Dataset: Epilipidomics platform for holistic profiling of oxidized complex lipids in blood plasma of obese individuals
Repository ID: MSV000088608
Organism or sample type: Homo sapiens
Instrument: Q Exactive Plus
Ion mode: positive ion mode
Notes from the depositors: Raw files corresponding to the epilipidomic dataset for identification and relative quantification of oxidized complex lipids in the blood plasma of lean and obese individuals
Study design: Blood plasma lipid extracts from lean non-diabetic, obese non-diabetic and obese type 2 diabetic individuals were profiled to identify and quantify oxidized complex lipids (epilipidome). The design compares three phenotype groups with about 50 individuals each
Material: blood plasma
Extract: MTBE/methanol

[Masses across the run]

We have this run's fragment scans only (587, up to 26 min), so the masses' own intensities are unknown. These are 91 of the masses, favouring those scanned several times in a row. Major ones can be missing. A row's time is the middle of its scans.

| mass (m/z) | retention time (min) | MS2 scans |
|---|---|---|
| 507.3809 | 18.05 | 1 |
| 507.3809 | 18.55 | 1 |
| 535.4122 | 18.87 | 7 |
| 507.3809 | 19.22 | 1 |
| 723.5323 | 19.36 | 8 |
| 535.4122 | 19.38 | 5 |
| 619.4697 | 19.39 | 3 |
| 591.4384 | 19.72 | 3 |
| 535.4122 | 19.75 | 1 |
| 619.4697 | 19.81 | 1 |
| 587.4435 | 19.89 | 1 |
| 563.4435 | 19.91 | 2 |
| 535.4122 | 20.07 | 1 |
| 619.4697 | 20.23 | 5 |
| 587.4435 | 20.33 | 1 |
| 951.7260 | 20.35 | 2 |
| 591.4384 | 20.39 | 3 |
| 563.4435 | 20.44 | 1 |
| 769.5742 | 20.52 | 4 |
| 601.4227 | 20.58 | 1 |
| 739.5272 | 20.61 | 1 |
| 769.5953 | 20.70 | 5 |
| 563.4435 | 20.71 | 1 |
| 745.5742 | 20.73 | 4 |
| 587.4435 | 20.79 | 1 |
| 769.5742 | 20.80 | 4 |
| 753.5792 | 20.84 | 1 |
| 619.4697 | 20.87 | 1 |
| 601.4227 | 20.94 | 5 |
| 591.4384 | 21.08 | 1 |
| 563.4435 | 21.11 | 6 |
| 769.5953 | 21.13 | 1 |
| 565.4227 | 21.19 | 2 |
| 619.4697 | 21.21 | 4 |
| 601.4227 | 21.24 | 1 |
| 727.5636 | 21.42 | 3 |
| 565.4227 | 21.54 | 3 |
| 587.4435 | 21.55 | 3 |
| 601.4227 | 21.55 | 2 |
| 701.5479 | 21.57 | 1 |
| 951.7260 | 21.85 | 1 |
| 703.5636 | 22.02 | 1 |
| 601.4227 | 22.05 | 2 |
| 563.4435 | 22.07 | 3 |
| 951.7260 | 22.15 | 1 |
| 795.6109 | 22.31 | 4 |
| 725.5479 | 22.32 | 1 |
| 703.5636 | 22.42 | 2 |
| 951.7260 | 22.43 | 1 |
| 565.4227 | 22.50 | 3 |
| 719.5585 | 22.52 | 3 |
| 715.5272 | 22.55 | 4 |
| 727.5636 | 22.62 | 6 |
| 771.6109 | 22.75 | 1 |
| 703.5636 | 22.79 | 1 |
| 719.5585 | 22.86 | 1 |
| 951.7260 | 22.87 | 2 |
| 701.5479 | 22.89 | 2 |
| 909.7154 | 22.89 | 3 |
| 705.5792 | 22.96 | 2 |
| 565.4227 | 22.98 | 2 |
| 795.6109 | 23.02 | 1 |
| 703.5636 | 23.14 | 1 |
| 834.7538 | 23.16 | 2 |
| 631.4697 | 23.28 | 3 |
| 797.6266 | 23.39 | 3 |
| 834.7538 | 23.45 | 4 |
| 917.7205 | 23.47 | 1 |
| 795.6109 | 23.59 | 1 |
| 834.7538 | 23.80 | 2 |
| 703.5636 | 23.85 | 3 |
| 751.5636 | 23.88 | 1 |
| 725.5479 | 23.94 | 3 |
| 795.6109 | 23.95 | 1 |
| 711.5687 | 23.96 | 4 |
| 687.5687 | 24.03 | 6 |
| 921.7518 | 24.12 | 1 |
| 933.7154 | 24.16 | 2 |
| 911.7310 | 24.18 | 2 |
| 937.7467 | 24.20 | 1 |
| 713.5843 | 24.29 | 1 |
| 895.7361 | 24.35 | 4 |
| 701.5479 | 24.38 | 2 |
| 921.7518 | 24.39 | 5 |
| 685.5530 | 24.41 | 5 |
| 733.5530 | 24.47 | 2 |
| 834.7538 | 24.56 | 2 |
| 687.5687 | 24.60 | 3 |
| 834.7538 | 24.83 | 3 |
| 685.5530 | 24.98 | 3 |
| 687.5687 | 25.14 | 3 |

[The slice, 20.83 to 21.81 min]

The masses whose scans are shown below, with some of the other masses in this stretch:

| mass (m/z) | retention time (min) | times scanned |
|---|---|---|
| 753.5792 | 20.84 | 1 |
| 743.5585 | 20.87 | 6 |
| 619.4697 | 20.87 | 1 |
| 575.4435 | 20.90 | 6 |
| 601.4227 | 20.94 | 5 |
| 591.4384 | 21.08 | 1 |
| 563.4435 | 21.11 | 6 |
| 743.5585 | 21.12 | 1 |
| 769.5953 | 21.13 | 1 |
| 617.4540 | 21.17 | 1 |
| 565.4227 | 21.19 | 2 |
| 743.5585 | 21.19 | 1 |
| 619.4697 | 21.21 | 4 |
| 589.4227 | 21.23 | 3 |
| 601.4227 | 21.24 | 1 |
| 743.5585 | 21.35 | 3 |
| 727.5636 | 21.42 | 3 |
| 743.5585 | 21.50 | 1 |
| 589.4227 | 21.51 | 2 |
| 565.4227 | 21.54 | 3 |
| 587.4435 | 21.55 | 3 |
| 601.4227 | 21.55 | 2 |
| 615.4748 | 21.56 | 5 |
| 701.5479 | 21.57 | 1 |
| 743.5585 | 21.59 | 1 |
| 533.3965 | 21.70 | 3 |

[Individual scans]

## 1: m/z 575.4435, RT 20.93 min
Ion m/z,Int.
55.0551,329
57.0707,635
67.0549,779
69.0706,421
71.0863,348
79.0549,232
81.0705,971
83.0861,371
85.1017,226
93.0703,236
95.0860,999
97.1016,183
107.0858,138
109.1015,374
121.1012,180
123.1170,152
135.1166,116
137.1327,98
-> Candidate ion formulas, none certain: C32H64O6P+ 0.51. The first would be C32H63O6P as [M+H]+. Assuming C32H64O6P+: peaks explained: 137.1327 C10H17+, 135.1166 C10H15+, 123.1170 C9H15+, 121.1012 C9H13+, 109.1015 C8H13+, 107.0858 C8H11+, 97.1016 C7H13+, 95.0860 C7H11+, 93.0703 C7H9+, 85.1017 C6H13+, 83.0861 C6H11+, 81.0705 C6H9+, 79.0549 C6H7+, 71.0863 C5H11+, 69.0706 C5H9+, 67.0549 C5H7+, 57.0707 C4H9+, 55.0551 C4H7+.

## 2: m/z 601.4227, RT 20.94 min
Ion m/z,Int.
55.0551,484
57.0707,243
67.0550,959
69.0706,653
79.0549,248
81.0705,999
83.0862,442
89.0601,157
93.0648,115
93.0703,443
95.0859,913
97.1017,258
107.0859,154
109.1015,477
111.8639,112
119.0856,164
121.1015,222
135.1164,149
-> By mass alone: 121.1015 C9H13+, 119.0856 C9H11+, 109.1015 C8H13+, 107.0859 C8H11+, 97.1017 C7H13+, 95.0859 C7H11+, 93.0703 C7H9+, 89.0601 C4H9O2+, 83.0862 C6H11+, 81.0705 C6H9+, 79.0549 C6H7+, 69.0706 C5H9+. Possible markers: 89.0601 (polyethylene glycol unit).

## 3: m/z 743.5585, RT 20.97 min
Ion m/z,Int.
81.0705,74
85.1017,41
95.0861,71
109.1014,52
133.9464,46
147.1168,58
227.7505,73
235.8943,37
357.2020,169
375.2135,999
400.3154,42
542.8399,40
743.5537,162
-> By mass alone: 109.1014 C8H13+, 95.0861 C7H11+, 81.0705 C6H9+.

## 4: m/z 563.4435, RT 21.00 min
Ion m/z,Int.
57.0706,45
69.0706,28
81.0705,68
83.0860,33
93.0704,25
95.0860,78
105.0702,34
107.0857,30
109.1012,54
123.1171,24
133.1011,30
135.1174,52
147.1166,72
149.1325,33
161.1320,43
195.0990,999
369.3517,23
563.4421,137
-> Ion formula probably C36H60NaO3+. (p = 0.61).
Possible structures for C36H60O3 [M+Na]+ (probability): CC(C)CCCC(C)C1CCC2C3CC=C4CC(OC(=O)CCCCCCCC=O)CCC4(C)C3CCC12C, p=34% | CC(=O)CCCCCCC(=O)OC1CCC2(C)C(=CCC3C2CCC2(C)C(C(C)CCCC(C)C)CCC32)C1, p=7% | none of these, p=59%
Annotated peaks: 57.0706 C4H9+ | 81.0705 C6H9+ | 95.0860 C7H11+ | 109.1012 C8H13+ | 135.1174 C10H15+ | 147.1166 C11H15+ | 195.0990 C9H16NaO3+ | 563.4421 C36H60NaO3+ (precursor)

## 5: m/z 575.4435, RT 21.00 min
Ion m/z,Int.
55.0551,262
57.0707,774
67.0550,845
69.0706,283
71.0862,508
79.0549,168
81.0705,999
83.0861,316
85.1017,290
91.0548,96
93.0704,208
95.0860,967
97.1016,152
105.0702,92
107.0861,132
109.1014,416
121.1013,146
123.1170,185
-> By mass alone: 123.1170 C9H15+, 121.1013 C9H13+, 109.1014 C8H13+, 107.0861 C8H11+, 105.0702 C8H9+, 97.1016 C7H13+, 95.0860 C7H11+, 93.0704 C7H9+, 91.0548 C7H7+, 85.1017 C6H13+, 83.0861 C6H11+, 81.0705 C6H9+, 79.0549 C6H7+, 71.0862 C5H11+, 69.0706 C5H9+.

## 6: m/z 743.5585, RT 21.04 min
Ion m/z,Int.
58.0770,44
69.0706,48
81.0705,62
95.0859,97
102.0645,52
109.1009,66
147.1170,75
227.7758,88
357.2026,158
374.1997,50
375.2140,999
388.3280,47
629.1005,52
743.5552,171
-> By mass alone: 147.1170 C11H15+, 95.0859 C7H11+, 81.0705 C6H9+.

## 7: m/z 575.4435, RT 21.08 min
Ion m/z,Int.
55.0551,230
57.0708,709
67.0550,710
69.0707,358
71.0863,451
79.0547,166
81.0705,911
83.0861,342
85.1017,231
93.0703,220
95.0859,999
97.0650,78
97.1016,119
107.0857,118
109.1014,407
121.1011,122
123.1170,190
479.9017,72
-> By mass alone: 123.1170 C9H15+, 109.1014 C8H13+, 107.0857 C8H11+, 97.1016 C7H13+, 97.0650 C6H9O+, 95.0859 C7H11+, 93.0703 C7H9+, 85.1017 C6H13+, 83.0861 C6H11+, 81.0705 C6H9+, 79.0547 C6H7+.

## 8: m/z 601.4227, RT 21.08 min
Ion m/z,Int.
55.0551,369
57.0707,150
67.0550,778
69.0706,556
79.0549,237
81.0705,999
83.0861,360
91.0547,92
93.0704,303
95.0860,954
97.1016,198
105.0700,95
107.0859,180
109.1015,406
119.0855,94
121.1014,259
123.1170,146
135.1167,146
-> By mass alone: 123.1170 C9H15+, 121.1014 C9H13+, 109.1015 C8H13+, 107.0859 C8H11+, 105.0700 C8H9+, 97.1016 C7H13+, 95.0860 C7H11+, 93.0704 C7H9+, 91.0547 C7H7+, 83.0861 C6H11+, 81.0705 C6H9+, 79.0549 C6H7+, 69.0706 C5H9+.

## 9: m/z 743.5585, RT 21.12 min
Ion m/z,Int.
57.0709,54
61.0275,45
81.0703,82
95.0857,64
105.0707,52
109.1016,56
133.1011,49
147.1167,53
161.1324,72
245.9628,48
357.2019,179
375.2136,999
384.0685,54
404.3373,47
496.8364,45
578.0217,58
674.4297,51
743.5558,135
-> By mass alone: 109.1016 C8H13+, 105.0707 C8H9+, 95.0857 C7H11+, 81.0703 C6H9+.

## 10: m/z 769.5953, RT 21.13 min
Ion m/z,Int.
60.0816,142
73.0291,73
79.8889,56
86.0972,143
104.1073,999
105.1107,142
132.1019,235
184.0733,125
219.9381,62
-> By mass alone: 104.1073 C5H14NO+, 86.0972 C5H12N+, 73.0291 C3H5O2+. Possible markers: 104.1073 (choline).

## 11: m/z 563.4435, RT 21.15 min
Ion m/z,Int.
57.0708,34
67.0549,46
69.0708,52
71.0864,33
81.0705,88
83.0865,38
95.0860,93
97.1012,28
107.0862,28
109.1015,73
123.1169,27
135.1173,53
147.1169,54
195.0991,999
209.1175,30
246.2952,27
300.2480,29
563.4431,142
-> Ion formula probably C36H60NaO3+. (p = 0.61).
Possible structures for C36H60O3 [M+Na]+ (probability): CC(C)CCCC(C)C1CCC2C3CC=C4CC(OC(=O)CCCCCCCC=O)CCC4(C)C3CCC12C, p=34% | CC(=O)CCCCCCC(=O)OC1CCC2(C)C(=CCC3C2CCC2(C)C(C(C)CCCC(C)C)CCC32)C1, p=7% | none of these, p=59%
Annotated peaks: 67.0549 C5H7+ | 69.0708 C5H9+ | 81.0705 C6H9+ | 95.0860 C7H11+ | 109.1015 C8H13+ | 135.1173 C10H15+ | 147.1169 C11H15+ | 195.0991 C9H16NaO3+ | 563.4431 C36H60NaO3+ (precursor)

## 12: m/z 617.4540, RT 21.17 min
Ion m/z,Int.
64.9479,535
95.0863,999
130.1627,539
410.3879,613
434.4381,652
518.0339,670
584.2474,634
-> Ion formula probably C34H66O7P+. This scan alone may not settle the call. Some main peaks are unassigned, so the spectrum may be mixed.

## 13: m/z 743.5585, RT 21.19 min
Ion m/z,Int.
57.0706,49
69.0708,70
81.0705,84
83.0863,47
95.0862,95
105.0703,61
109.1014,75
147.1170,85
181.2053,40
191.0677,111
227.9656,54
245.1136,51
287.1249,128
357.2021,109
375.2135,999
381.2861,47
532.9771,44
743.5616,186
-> Ion formula probably C47H76NaO5+.

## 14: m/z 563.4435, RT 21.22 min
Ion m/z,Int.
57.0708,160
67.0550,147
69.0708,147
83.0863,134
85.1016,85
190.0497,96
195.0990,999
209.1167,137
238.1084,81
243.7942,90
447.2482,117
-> Ion C36H60NaO3+, likely [M+Na]+ of C36H60O3; structure open. This scan alone may not settle the call. (p = 0.74).
Possible structures for C36H60O3 [M+Na]+ (probability): CC(=O)CCCCCCC(=O)OC1CCC2(C)C(=CCC3C2CCC2(C)C(C(C)CCCC(C)C)CCC32)C1, p=12% | CC(C)CCCC(C)C1CCC2C3CC=C4CC(OC(=O)CCCCCCCC=O)CCC4(C)C3CCC12C, p=11% | none of these, p=77%
Annotated peaks: 57.0708 C4H9+ | 67.0550 C5H7+ | 69.0708 C5H9+ | 83.0863 C6H11+ | 85.1016 C6H13+ | 195.0990 C9H16NaO3+ | 209.1167 C10H18NaO3+

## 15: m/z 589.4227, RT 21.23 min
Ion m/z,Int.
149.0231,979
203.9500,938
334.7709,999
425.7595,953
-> Ion formula probably C32H62O7P+. This scan alone may not settle the call.

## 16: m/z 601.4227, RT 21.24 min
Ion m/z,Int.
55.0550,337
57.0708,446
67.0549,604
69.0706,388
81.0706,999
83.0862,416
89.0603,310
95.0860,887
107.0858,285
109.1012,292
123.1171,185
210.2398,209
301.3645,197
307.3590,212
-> Candidate ion formulas, none certain: C33H62O7P+ 0.62. The first would be C33H61O7P as [M+H]+. Assuming C33H62O7P+: assigned ions: 123.1171 C9H15+, 109.1012 C8H13+, 107.0858 C8H11+, 95.0860 C7H11+, 83.0862 C6H11+, 81.0706 C6H9+, 69.0706 C5H9+, 67.0549 C5H7+, 57.0708 C4H9+, 55.0550 C4H7+.

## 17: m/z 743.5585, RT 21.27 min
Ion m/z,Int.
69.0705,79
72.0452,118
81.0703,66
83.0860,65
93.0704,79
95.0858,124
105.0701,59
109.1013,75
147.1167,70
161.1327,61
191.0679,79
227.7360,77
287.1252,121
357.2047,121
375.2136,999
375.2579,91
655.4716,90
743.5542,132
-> Ion formula probably C47H76NaO5+.

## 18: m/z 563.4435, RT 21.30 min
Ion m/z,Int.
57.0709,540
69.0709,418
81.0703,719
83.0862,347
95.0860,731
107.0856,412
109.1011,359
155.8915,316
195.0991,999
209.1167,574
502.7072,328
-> Ion C36H60NaO3+, likely [M+Na]+ of C36H60O3; structure open. (p = 0.74). Class: Steroids and steroid derivatives. This scan alone may not settle the call.
Possible structures for C36H60O3 [M+Na]+ (probability): CC(=O)CCCCCCC(=O)OC1CCC2(C)C(=CCC3C2CCC2(C)C(C(C)CCCC(C)C)CCC32)C1, p=12% | CC(C)CCCC(C)C1CCC2C3CC=C4CC(OC(=O)CCCCCCCC=O)CCC4(C)C3CCC12C, p=11% | none of these, p=77%
Annotated peaks: 57.0709 C4H9+ | 69.0709 C5H9+ | 81.0703 C6H9+ | 83.0862 C6H11+ | 95.0860 C7H11+ | 107.0856 C8H11+ | 109.1011 C8H13+ | 195.0991 C9H16NaO3+

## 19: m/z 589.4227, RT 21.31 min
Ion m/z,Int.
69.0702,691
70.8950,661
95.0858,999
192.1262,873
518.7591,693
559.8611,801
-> Ion formula probably C32H62O7P+. This scan alone may not settle the call.

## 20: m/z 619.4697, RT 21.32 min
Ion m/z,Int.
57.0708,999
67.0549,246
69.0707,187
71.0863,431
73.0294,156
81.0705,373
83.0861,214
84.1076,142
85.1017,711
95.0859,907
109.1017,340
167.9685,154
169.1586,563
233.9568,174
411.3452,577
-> By mass alone: 109.1017 C8H13+, 95.0859 C7H11+, 85.1017 C6H13+, 83.0861 C6H11+, 81.0705 C6H9+, 67.0549 C5H7+.

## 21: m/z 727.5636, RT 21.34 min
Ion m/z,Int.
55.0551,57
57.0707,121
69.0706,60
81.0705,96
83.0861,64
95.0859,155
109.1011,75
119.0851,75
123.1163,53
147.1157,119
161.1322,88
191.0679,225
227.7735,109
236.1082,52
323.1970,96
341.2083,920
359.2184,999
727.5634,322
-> By mass alone: 95.0859 C7H11+, 83.0861 C6H11+, 81.0705 C6H9+.

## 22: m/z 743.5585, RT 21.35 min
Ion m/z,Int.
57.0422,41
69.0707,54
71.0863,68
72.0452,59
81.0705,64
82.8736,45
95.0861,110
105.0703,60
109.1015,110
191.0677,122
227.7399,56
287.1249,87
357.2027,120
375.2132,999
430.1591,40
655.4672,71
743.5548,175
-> By mass alone: 109.1015 C8H13+, 105.0703 C8H9+, 95.0861 C7H11+, 81.0705 C6H9+, 72.0452 C3H6NO+, 71.0863 C5H11+.

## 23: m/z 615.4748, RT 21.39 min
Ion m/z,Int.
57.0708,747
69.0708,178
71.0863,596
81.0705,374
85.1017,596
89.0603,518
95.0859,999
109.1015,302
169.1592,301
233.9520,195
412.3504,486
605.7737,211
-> By mass alone: 169.1592 C11H21O+, 109.1015 C8H13+, 95.0859 C7H11+, 89.0603 C4H9O2+, 85.1017 C6H13+, 81.0705 C6H9+. Possible markers: 89.0603 (polyethylene glycol unit).

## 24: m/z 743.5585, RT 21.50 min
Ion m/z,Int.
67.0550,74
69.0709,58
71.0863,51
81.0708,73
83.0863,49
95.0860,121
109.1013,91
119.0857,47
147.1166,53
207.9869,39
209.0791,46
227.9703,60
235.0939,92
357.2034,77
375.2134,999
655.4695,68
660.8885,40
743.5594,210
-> By mass alone: 109.1013 C8H13+, 95.0860 C7H11+, 71.0863 C5H11+, 67.0550 C5H7+.

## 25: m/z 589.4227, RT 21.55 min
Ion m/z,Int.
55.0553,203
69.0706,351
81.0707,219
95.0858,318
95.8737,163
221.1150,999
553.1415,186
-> By mass alone: 95.0858 C7H11+, 69.0706 C5H9+.

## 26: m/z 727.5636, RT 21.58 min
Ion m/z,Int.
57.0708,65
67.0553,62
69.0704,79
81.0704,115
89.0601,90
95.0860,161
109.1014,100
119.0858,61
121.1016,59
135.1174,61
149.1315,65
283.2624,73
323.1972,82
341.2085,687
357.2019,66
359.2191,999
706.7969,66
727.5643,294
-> Ion formula probably C47H76NaO4+.

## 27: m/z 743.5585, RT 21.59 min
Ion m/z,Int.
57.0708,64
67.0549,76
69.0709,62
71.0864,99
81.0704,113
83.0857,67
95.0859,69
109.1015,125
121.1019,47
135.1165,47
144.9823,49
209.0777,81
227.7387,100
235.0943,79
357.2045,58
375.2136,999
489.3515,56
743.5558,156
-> By mass alone: 109.1015 C8H13+, 95.0859 C7H11+, 83.0857 C6H11+, 81.0704 C6H9+, 67.0549 C5H7+.

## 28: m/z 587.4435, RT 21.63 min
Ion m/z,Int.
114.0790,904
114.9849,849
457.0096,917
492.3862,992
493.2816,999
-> Ion formula probably C33H64O6P+. This scan alone may not settle the call. Some main peaks are unassigned, so the spectrum may be mixed.

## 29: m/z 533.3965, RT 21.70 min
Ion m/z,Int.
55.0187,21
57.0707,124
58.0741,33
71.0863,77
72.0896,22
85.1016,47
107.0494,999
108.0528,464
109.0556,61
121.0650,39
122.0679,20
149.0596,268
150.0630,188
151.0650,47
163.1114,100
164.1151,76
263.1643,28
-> By mass alone: 107.0494 C7H7O+, 71.0863 C5H11+.

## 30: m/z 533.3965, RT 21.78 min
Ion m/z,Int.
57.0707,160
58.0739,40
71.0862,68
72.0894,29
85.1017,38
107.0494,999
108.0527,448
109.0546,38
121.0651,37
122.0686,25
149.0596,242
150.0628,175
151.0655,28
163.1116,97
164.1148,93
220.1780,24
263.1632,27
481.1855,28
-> By mass alone: 107.0494 C7H7O+, 71.0862 C5H11+.

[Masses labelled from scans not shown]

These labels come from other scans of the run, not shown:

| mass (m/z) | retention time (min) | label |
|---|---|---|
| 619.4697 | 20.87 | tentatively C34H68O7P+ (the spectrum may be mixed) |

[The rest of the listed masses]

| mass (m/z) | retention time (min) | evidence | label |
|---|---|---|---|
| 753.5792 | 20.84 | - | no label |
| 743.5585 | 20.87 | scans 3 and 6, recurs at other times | no label (perhaps background, or a peak's tail) |
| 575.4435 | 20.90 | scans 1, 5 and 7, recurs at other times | no label (perhaps background, or a peak's tail) |
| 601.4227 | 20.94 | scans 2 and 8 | no label |
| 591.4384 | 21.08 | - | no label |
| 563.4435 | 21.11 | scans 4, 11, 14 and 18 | probably C36H60O3 [M+Na]+ |
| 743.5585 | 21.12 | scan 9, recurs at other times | no label (perhaps background, or a peak's tail) |
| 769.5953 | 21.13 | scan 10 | no label |
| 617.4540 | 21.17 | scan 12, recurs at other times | tentatively C34H66O7P+ (the spectrum may be mixed) (perhaps background, or a peak's tail) |
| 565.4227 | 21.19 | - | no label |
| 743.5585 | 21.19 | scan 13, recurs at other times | tentatively C47H76NaO5+ (perhaps background, or a peak's tail) |
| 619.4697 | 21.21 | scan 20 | no label |
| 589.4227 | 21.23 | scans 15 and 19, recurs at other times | tentatively C32H62O7P+ (perhaps background, or a peak's tail) |
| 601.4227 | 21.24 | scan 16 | no label |
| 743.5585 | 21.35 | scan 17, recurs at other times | tentatively C47H76NaO5+ (perhaps background, or a peak's tail) |
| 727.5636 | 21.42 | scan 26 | tentatively C47H76NaO4+ |
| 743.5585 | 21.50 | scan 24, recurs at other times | no label (perhaps background, or a peak's tail) |
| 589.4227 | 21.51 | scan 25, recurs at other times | no label (perhaps background, or a peak's tail) |
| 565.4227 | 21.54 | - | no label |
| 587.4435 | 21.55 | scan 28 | tentatively C33H64O6P+ (the spectrum may be mixed) |
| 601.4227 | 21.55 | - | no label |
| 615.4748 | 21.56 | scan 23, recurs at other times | no label (perhaps background, or a peak's tail) |
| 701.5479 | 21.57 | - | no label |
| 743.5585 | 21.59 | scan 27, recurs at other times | no label (perhaps background, or a peak's tail) |
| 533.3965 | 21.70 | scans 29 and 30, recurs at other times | no label (perhaps background, or a peak's tail) |